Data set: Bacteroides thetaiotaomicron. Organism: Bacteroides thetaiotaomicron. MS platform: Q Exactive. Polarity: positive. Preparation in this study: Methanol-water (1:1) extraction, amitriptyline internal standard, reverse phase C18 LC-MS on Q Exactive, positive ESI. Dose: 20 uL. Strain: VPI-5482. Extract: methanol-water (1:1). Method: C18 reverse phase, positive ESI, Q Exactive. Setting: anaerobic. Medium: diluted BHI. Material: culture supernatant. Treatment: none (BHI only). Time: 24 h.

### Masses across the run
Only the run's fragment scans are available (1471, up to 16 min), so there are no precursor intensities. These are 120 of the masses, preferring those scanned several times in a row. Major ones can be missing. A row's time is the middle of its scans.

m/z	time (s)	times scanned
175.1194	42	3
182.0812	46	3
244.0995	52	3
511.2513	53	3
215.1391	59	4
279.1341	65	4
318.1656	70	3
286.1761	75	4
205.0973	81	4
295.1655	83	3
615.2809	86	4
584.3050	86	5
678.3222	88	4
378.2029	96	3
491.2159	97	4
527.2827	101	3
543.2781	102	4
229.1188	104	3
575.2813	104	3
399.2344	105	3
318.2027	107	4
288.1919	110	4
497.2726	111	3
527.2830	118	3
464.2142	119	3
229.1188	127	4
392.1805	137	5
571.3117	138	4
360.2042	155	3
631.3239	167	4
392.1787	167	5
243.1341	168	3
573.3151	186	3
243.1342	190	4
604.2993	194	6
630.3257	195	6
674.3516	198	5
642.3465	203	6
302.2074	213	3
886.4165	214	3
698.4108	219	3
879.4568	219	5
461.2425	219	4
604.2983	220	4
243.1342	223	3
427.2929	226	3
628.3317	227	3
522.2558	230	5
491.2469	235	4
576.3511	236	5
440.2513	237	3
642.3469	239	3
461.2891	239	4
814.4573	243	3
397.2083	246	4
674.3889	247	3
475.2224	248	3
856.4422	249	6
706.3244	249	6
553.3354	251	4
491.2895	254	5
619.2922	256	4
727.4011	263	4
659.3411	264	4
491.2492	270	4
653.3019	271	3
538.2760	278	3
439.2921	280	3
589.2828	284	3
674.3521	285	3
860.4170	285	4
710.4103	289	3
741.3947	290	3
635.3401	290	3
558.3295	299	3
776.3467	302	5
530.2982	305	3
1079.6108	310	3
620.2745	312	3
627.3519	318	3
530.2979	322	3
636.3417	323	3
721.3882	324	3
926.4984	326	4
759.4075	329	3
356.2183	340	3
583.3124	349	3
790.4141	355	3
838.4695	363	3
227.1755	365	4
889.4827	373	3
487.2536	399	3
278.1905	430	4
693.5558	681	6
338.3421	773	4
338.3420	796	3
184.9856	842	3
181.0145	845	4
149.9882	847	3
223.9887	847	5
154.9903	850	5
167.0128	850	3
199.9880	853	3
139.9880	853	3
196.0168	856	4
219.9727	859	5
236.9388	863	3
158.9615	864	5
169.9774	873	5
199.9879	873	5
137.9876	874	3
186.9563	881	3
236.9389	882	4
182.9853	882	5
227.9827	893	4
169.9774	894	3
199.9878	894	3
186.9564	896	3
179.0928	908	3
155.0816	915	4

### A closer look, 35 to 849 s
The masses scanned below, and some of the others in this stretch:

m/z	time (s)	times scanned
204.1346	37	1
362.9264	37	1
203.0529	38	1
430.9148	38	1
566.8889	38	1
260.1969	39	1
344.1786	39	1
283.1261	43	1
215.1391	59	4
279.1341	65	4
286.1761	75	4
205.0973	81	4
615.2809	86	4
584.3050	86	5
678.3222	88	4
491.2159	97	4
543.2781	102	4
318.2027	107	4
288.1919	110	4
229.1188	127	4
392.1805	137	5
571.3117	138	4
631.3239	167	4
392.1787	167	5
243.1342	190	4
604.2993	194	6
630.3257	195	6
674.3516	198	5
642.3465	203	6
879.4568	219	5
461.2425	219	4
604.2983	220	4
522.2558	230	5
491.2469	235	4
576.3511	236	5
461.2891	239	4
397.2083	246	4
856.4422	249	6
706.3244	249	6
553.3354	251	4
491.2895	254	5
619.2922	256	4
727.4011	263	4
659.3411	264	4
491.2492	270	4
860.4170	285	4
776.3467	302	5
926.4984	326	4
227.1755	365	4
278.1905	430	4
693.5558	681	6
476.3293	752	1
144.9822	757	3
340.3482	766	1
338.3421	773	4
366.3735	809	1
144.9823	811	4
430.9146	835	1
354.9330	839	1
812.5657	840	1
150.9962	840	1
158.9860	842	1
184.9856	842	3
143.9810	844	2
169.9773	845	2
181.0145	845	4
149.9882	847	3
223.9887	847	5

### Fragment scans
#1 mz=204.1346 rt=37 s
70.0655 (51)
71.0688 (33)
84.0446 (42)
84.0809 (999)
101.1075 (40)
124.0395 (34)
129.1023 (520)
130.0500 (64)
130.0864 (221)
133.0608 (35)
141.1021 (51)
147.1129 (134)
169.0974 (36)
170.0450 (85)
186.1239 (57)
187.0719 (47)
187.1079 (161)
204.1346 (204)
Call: [M+H]+ of C8H17N3O3; a weak lead is GK dipeptide, NCCCCC(NC(=O)CN)C(=O)O or something close to it. Likely class: Carboxylic acids and derivatives.
Peak assignments: 70.0655 = C4H8N+; 84.0446 = C4H6NO+; 84.0809 = C5H10N+; 101.1075 = C5H13N2+; 129.1023 = C6H13N2O+ (C2H5NO2 lost); 130.0500 = C5H8NO3+ (C3H10N2 lost); 130.0864 = C6H12NO2+ (C2H6N2O lost); 141.1021 = C7H13N2O+ (CH5NO2 lost); 147.1129 = C6H15N2O2+ (C2H3NO lost); 186.1239 = C8H16N3O2+ (H2O lost); 187.1079 = C8H15N2O3+ (NH3 lost); 204.1346 = C8H18N3O3+ precursor

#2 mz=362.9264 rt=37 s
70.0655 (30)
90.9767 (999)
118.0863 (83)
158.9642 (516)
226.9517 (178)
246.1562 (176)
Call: Reads as salt cluster ion.

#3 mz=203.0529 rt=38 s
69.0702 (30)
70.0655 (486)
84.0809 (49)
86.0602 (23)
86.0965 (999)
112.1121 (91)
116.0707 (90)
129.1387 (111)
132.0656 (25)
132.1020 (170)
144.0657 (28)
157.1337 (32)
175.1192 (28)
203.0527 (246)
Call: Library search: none. Formula: undetermined.

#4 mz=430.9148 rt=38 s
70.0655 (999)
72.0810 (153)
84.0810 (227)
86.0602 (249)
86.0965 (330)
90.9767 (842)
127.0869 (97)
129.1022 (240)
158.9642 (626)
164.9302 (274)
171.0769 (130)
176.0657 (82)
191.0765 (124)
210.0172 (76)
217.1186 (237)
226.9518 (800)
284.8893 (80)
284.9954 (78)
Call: Reads as salt cluster ion. This scan alone may not settle the call.

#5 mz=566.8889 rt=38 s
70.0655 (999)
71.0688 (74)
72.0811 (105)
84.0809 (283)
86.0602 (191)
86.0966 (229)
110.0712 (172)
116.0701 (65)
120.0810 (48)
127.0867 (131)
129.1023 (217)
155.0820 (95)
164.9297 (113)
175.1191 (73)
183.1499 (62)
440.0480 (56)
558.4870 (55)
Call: Reads as salt cluster ion. This scan alone may not settle the call.

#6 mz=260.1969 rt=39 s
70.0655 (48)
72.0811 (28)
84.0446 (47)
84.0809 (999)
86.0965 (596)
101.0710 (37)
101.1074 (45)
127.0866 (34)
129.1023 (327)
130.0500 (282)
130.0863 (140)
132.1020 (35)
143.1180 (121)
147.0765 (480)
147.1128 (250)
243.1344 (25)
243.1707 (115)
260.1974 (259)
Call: C12H26N3O3+; most likely C12H25N3O3 as [M+H]+. No structure assigned. Likely class: Carboxylic acids and derivatives.
Chance of each structure for C12H25N3O3 [M+H]+: 9% Lysyl-Isoleucine, CCC(C)C(NC(=O)C(N)CCCCN)C(=O)O; 5% isoleucyl-lysine, CCC(C)C(N)C(=O)NC(CCCCN)C(=O)O; 5% H-Lys-Leu-OH, CC(C)CC(NC(=O)C(N)CCCCN)C(=O)O; 3% 6-amino-2-(2-aminohexanoylamino)hexanoic acid, CCCCC(N)C(=O)NC(CCCCN)C(=O)O; 78% not listed
Peak assignments: 70.0655 = C4H8N+; 84.0446 = C4H6NO+; 84.0809 = C5H10N+; 86.0965 = C5H12N+; 101.1074 = C5H13N2+; 129.1023 = C6H13N2O+; 130.0500 = C5H8NO3+; 130.0863 = C6H12NO2+; 143.1180 = C7H15N2O+; 147.0765 = C5H11N2O3+; 147.1128 = C6H15N2O2+; 243.1707 = C12H23N2O3+ (NH3 lost); 260.1974 = C12H26N3O3+ precursor

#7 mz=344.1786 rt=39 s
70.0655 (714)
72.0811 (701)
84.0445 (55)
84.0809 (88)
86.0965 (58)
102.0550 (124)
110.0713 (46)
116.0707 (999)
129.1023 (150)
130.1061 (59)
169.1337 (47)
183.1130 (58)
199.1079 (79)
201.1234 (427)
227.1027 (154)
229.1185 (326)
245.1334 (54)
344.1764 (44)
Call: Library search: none. Formula: undetermined. Small ions: 129.1023 C6H13N2O+, 116.0707 C5H10NO2+, 102.0550 C4H8NO2+, 86.0965 C5H12N+, 84.0809 C5H10N+, 84.0445 C4H6NO+, 72.0811 C4H10N+, 70.0655 C4H8N+.

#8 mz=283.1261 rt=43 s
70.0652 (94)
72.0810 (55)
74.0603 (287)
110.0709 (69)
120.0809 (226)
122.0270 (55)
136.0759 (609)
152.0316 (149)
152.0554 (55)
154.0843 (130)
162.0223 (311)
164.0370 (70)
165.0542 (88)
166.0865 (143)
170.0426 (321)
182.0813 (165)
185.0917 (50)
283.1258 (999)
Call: C11H20N2NaO5+; most likely C11H20N2O5 as [M+Na]+. No structure assigned. This ion alone may not settle the call.
Peak assignments: 70.0652 = C4H8N+; 72.0810 = C4H10N+; 74.0603 = C3H8NO+; 120.0809 = C8H10N+; 136.0759 = C8H10NO+; 152.0316 = C5H7NNaO3+; 152.0554 = C4H10NO5+; 154.0843 = C6H13NNaO2+; 165.0542 = C9H9O3+; 166.0865 = C9H12NO2+; 170.0426 = C5H9NNaO4+; 182.0813 = C9H12NO3+; 185.0917 = C8H13N2O3+ (C3H7NaO2 lost); 283.1258 = C11H20N2NaO5+ precursor

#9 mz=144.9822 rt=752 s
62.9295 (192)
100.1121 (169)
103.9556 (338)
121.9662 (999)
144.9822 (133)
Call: Reads as inorganic or metal-containing ion.

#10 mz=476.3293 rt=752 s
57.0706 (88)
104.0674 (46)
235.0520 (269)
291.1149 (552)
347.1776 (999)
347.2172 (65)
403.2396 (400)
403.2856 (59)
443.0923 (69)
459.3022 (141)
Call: [M+NH4]+ of C28H43O3P; best candidate, uncertain: bis(2,4-ditert-butylphenyl) hydrogen phosphite, CC(C)(C)c1ccc(OP(O)Oc2ccc(C(C)(C)C)cc2C(C)(C)C)c(C(C)(C)C)c1. Likely class: Benzene and substituted derivatives.
Chance of each structure for C28H43O3P [M+NH4]+: 57% bis(2,4-ditert-butylphenyl) hydrogen phosphite, CC(C)(C)c1ccc(OP(O)Oc2ccc(C(C)(C)C)cc2C(C)(C)C)c(C(C)(C)C)c1; 43% not listed
Peak assignments: 57.0706 = C4H9+; 235.0520 = C12H12O3P+; 291.1149 = C16H20O3P+; 347.1776 = C20H28O3P+; 403.2396 = C24H36O3P+ (C4H11N lost); 459.3022 = C28H44O3P+ (NH3 lost)

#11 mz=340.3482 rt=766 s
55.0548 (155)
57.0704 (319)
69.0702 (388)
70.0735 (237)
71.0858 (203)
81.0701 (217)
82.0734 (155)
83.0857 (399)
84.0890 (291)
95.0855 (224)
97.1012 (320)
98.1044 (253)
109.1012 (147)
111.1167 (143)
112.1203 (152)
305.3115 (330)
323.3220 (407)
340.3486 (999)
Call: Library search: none. Formula: undetermined. Mass differences fit NH3 to 323.3220, H2O + NH3 to 305.3115. Small ions: 111.1167 C8H15+, 109.1012 C8H13+, 97.1012 C7H13+, 95.0855 C7H11+, 83.0857 C6H11+, 81.0701 C6H9+, 71.0858 C5H11+, 69.0702 C5H9+, 57.0704 C4H9+, 55.0548 C4H7+.

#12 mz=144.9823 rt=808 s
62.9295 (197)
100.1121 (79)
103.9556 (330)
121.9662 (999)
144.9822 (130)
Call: Reads as inorganic or metal-containing ion.

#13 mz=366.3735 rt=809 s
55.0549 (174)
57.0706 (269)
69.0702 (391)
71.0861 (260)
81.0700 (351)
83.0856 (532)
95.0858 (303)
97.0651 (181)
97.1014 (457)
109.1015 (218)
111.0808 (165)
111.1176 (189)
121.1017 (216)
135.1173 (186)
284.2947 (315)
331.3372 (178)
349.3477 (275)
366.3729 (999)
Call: C24H48NO+; most likely C24H47NO as [M+H]+. No structure assigned. Likely class: Fatty Acyls.
Peak assignments: 55.0549 = C4H7+; 57.0706 = C4H9+; 69.0702 = C5H9+; 71.0861 = C5H11+; 81.0700 = C6H9+; 83.0856 = C6H11+; 95.0858 = C7H11+; 97.0651 = C6H9O+; 97.1014 = C7H13+; 109.1015 = C8H13+; 111.0808 = C7H11O+; 111.1176 = C8H15+; 121.1017 = C9H13+; 135.1173 = C10H15+; 284.2947 = C18H38NO+ (C6H10 lost); 331.3372 = C24H43+ (H2O + NH3 lost); 349.3477 = C24H45O+ (NH3 lost); 366.3729 = C24H48NO+ precursor

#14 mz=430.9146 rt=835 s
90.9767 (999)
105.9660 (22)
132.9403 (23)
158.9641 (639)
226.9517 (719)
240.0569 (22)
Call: Reads as salt cluster ion.

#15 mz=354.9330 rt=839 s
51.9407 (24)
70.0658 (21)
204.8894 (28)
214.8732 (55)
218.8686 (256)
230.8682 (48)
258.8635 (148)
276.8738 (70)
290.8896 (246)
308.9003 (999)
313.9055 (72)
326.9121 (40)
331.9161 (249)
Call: Reads as inorganic or metal-containing ion.

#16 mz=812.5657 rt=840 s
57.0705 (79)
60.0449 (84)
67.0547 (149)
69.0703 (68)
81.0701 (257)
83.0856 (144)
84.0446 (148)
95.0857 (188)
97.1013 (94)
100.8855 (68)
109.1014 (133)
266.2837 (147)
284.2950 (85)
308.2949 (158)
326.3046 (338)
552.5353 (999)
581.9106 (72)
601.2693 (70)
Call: A weak lead: PI-Cer 35:0;O3, C41H82NO12P, [M+H]+.
Peak assignments: 57.0705 = C4H9+; 60.0449 = C2H6NO+; 67.0547 = C5H7+; 69.0703 = C5H9+; 81.0701 = C6H9+; 83.0856 = C6H11+; 84.0446 = C4H6NO+; 95.0857 = C7H11+; 97.1013 = C7H13+; 109.1014 = C8H13+; 266.2837 = C18H36N+; 284.2950 = C18H38NO+; 308.2949 = C20H38NO+; 326.3046 = C20H40NO2+; 552.5353 = C35H70NO3+

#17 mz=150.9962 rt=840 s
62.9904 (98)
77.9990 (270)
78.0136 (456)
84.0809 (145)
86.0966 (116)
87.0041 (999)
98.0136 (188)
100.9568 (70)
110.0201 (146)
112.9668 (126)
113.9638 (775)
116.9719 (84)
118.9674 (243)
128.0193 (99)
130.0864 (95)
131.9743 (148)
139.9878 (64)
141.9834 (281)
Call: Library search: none. Formula: undetermined.

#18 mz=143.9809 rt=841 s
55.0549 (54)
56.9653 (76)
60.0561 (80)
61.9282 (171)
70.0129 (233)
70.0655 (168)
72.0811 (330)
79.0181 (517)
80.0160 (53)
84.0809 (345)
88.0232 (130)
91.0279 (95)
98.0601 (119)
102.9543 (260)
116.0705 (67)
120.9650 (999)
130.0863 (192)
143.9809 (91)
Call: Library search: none. Formula: undetermined.

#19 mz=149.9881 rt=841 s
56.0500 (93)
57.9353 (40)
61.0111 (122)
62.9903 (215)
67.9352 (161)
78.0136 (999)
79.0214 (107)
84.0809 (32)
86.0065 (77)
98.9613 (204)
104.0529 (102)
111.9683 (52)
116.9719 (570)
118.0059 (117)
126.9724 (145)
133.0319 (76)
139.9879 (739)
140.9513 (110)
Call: Reads as inorganic or metal-containing ion. This scan alone may not settle the call.

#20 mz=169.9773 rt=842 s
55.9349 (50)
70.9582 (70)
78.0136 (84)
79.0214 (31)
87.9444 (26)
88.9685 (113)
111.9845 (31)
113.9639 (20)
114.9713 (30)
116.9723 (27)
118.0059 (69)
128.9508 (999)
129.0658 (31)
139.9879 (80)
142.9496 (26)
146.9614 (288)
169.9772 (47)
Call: Reads as inorganic or metal-containing ion.

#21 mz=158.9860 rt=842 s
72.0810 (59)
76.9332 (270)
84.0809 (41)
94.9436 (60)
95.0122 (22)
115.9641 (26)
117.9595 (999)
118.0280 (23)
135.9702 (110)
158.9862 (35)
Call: Reads as inorganic or metal-containing ion.

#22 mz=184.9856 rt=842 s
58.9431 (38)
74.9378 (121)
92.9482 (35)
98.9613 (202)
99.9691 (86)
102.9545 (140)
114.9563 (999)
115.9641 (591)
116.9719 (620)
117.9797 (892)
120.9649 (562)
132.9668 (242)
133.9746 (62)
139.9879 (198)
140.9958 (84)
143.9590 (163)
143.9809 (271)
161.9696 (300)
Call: Reads as inorganic or metal-containing ion.

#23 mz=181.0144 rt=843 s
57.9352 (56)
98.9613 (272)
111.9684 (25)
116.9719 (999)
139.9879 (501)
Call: Reads as inorganic or metal-containing ion.

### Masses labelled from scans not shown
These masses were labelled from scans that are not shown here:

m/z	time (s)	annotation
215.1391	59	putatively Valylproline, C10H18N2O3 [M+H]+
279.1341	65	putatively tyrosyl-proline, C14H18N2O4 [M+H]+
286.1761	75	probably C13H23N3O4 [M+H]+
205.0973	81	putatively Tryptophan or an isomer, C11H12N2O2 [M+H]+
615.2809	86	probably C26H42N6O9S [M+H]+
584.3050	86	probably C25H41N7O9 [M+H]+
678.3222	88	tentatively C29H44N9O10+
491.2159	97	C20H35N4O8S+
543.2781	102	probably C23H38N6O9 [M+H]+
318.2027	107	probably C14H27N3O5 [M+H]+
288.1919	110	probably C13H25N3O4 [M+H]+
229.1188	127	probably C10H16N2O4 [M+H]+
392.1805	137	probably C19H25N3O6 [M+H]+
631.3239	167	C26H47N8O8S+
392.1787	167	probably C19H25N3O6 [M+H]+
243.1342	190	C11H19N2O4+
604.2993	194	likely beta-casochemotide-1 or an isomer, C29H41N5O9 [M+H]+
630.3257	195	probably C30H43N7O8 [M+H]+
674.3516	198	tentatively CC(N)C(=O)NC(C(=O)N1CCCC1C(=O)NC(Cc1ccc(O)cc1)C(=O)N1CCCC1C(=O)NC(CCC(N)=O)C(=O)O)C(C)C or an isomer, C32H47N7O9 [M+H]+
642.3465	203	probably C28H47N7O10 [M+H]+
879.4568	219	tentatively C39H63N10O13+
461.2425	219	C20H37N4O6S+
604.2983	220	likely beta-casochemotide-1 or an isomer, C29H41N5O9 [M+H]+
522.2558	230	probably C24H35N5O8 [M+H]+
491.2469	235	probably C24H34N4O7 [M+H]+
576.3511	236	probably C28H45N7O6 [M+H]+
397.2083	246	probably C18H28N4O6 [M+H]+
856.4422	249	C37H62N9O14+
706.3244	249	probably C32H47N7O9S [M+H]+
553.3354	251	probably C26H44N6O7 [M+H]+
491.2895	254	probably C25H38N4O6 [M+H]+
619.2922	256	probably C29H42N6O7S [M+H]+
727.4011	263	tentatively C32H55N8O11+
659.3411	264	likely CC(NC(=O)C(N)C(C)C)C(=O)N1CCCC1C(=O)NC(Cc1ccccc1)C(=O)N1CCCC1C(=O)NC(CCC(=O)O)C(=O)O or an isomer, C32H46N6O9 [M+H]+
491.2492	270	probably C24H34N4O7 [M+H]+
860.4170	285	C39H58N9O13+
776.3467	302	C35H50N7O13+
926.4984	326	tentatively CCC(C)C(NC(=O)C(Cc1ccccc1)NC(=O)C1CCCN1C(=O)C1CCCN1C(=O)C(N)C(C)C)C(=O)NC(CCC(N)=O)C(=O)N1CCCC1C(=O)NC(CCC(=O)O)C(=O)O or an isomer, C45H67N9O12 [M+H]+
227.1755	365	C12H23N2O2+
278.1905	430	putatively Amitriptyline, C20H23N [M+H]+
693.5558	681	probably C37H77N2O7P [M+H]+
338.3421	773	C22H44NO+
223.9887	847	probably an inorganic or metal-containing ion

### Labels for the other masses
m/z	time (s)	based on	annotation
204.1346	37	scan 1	tentatively GK dipeptide or an isomer, C8H17N3O3 [M+H]+
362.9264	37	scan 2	probably a salt cluster ion
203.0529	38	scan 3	no label
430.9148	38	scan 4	probably a salt cluster ion
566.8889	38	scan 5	probably a salt cluster ion
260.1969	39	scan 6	probably C12H25N3O3 [M+H]+
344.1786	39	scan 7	no label
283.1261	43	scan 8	probably C11H20N2O5 [M+Na]+
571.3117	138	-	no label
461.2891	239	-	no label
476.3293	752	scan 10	tentatively bis(2,4-ditert-butylphenyl) hydrogen phosphite, C28H43O3P [M+NH4]+, usually a lab contaminant
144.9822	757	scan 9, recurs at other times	probably an inorganic or metal-containing ion (perhaps background, or a peak's tail)
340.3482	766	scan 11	no label
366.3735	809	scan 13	probably C24H47NO [M+H]+
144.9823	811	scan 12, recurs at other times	probably an inorganic or metal-containing ion (perhaps background, or a peak's tail)
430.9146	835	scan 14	probably a salt cluster ion
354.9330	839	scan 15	probably an inorganic or metal-containing ion
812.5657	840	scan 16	tentatively PI-Cer 35:0;O3, C41H82NO12P [M+H]+
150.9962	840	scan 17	no label
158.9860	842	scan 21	probably an inorganic or metal-containing ion
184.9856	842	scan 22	probably an inorganic or metal-containing ion
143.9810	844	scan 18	no label
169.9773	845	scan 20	probably an inorganic or metal-containing ion
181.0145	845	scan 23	probably an inorganic or metal-containing ion
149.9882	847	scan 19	probably an inorganic or metal-containing ion